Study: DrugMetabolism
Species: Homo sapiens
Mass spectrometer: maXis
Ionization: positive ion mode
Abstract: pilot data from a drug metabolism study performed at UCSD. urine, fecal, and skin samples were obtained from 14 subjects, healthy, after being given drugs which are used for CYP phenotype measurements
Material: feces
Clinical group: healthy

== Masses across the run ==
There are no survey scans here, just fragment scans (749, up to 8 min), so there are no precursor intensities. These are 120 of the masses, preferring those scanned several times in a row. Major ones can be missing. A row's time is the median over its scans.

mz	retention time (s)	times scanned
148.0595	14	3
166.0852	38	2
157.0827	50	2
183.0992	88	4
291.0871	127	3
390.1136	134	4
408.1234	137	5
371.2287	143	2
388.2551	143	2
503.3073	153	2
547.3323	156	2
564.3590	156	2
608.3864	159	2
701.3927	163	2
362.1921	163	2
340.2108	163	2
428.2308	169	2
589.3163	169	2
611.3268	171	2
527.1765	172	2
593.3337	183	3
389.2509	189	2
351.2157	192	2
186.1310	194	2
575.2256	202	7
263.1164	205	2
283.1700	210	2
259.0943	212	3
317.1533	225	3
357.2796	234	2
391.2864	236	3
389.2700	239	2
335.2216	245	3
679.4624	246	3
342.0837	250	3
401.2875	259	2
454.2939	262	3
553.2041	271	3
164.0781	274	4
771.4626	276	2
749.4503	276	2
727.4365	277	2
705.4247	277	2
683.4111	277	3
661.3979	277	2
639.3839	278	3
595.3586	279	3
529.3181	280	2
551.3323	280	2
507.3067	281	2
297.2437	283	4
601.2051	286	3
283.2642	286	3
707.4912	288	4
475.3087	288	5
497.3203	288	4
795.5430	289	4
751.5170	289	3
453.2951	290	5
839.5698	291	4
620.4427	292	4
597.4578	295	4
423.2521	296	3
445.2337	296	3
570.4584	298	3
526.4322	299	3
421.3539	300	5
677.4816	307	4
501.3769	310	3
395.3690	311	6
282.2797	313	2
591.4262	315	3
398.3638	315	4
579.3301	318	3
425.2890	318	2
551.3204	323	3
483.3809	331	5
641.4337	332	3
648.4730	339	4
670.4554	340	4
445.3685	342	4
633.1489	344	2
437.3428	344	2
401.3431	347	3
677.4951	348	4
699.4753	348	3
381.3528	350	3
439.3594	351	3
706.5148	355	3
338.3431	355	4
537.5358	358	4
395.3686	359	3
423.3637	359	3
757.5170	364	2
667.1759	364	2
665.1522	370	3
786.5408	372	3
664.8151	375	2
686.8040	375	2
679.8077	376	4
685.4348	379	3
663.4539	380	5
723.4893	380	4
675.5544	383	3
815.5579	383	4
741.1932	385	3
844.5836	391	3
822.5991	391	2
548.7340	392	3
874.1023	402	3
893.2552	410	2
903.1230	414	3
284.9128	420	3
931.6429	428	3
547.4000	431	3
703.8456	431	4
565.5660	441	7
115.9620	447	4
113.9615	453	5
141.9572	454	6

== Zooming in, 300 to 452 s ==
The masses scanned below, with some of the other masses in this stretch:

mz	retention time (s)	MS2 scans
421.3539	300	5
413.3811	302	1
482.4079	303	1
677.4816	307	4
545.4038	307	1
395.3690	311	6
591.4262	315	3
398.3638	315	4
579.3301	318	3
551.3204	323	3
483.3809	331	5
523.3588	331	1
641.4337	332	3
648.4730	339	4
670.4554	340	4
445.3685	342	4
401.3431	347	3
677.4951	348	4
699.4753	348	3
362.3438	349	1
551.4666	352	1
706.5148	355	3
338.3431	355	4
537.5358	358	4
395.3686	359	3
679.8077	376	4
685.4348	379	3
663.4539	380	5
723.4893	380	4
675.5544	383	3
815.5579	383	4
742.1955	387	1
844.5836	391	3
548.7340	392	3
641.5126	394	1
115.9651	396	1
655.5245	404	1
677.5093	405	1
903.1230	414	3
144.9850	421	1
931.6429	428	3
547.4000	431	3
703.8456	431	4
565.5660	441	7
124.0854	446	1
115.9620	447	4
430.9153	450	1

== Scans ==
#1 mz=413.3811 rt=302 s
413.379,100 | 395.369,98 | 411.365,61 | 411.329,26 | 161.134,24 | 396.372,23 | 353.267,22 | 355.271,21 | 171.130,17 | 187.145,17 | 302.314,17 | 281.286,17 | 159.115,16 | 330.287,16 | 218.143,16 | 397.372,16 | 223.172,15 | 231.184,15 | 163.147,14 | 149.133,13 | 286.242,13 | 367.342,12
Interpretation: Composition C29H49O+; not identified further. This scan alone may not settle the call.

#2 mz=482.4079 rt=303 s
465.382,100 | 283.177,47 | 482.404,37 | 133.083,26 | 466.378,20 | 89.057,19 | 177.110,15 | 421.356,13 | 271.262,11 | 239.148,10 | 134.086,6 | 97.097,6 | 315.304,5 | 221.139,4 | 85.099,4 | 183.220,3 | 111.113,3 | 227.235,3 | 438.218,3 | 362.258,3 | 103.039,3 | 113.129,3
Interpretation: Best ion formula, uncertain: C25H56NO7+. The call may need more than this one scan.

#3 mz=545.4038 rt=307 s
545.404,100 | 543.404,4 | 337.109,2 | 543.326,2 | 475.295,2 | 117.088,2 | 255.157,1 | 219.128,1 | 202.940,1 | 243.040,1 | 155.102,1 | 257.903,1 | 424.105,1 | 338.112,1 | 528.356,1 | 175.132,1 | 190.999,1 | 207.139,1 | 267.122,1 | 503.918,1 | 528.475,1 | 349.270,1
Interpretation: Best ion formula, uncertain: C28H58NaO8+. Another ion of the same compound would help confirm this.

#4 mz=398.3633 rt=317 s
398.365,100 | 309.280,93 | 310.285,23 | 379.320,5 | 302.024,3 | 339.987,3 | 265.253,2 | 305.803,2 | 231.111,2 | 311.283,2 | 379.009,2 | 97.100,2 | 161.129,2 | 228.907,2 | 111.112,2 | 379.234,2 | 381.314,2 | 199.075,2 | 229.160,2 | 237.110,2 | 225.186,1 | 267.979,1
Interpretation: [M]+ of C24H48NO3; a weak lead is CCCCCCCCC=CCCCCCCCC(=O)OCC[N+](C)(C)CCO or something close to it. Class: Fatty Acyls.
Assigned peaks:
- m/z 309.280 C20H37O2+ (loss of C4H11NO)
- m/z 398.365 C24H48NO3+ (precursor)

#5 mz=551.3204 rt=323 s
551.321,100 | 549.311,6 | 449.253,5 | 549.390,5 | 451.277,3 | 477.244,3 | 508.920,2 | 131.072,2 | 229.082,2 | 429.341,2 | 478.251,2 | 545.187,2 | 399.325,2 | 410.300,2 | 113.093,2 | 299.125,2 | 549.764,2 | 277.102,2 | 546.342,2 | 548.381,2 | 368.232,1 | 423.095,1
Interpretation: Losses from the precursor: C2H8NO4P to 410.300. No confident formula. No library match.

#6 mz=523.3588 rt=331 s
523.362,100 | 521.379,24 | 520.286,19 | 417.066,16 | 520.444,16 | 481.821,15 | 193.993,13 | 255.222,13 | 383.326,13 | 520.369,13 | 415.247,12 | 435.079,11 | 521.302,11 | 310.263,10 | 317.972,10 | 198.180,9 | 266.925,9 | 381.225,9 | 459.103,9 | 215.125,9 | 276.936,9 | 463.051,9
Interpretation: Best ion formula, uncertain: C28H52NaO7+. This scan alone may not settle the call.

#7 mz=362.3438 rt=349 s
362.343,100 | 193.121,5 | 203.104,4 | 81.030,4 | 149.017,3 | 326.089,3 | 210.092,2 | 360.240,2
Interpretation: Composition C24H44NO+; not identified further. This scan alone may not settle the call.

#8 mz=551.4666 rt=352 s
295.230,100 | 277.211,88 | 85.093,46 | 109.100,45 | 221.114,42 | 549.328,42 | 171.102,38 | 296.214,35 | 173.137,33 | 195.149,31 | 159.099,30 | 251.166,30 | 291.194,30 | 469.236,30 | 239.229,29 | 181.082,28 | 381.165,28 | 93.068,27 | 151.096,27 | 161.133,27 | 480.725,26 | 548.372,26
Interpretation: Best ion formula, uncertain: C34H63O5+. This scan alone may not settle the call.

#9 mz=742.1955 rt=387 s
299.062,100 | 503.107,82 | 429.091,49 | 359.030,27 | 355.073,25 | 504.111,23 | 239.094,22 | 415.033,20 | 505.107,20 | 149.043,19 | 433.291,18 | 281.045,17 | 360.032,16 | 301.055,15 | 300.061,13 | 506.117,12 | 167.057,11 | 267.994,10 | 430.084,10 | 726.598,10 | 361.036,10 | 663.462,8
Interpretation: Ranked ion formulas (unconfirmed): C35H36NO17+, score 0.20. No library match.

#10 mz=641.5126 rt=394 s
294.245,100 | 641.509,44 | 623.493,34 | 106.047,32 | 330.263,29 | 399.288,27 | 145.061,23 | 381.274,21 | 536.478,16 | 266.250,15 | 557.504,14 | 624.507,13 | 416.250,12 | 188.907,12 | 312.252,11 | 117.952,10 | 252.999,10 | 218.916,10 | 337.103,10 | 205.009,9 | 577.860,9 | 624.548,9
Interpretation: Best ion formula, uncertain: C36H69N2O7+.

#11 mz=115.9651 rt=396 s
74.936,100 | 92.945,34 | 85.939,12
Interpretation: Reads as inorganic or metal-containing ion. This scan alone may not settle the call.

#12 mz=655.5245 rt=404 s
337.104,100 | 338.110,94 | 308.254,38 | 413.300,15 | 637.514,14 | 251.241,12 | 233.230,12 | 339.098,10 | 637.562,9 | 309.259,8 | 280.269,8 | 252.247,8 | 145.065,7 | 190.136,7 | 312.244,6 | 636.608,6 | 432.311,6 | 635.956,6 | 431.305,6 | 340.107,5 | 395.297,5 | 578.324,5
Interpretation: Best ion formula, uncertain: C37H71N2O7+.

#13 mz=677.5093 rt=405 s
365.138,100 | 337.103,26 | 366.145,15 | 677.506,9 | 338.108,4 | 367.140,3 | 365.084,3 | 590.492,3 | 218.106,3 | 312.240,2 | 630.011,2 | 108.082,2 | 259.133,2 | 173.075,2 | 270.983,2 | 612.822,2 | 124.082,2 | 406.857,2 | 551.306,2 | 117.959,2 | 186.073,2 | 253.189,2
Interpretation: Best ion formula, uncertain: C37H70N2NaO7+. This scan alone may not settle the call.

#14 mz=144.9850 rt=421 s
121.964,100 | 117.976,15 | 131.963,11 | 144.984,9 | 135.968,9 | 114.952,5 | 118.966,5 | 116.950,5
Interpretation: Reads as inorganic or metal-containing ion. This scan alone may not settle the call.

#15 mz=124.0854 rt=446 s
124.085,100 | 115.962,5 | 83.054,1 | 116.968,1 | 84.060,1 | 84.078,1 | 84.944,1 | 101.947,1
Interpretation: Best ion formula, uncertain: C6H10N3+. This scan alone may not settle the call.

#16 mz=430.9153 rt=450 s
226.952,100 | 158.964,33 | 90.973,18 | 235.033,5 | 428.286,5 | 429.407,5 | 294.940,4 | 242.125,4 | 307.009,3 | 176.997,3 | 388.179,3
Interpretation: Reads as salt cluster ion.

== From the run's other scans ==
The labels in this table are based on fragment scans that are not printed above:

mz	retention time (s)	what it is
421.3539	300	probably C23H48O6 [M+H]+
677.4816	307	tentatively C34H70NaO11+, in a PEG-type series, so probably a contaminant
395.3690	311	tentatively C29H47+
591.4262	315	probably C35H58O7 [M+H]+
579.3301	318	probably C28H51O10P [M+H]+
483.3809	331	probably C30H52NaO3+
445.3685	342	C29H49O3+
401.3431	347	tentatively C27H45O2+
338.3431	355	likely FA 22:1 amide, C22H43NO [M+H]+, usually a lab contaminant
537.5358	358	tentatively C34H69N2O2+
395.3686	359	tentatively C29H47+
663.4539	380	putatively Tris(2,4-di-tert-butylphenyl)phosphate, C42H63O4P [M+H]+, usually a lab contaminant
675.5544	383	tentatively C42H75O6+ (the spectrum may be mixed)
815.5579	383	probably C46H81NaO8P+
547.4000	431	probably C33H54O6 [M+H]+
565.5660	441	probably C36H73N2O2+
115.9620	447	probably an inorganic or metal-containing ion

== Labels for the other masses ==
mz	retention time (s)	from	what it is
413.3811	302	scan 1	probably C29H49O+
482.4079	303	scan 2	tentatively C25H56NO7+
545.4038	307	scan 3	tentatively C28H58NaO8+, in a PEG-type series, so probably a contaminant
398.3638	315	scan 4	tentatively CCCCCCCCC=CCCCCCCCC(=O)OCC[N+](C)(C)CCO or an isomer, C24H48NO3 [M]+, usually a lab contaminant
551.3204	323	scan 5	not assigned
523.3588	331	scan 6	tentatively C28H52NaO7+
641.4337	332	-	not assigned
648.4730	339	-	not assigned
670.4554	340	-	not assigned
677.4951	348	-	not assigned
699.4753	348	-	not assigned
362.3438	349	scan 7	probably C24H44NO+
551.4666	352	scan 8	tentatively C34H63O5+
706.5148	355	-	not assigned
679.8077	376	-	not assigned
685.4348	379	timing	probably [M+Na]+ of the molecule that gives 663.4539 (putatively Tris(2,4-di-tert-butylphenyl)phosphate), usually a lab contaminant
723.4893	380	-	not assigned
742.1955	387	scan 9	not assigned
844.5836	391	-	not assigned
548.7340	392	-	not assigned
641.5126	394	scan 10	tentatively C36H69N2O7+
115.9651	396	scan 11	probably an inorganic or metal-containing ion
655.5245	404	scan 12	tentatively C37H71N2O7+
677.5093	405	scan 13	tentatively C37H70N2NaO7+
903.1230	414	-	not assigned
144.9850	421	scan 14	probably an inorganic or metal-containing ion
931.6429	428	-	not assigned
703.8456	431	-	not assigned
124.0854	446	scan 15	tentatively C6H10N3+
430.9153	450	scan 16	probably a salt cluster ion

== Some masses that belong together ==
- At 380 s, 2 masses probably come from one molecule, putatively Tris(2,4-di-tert-butylphenyl)phosphate (C42H63O4P), usually a lab contaminant: 663.4539 [M+H]+ and 685.4348 [M+Na]+.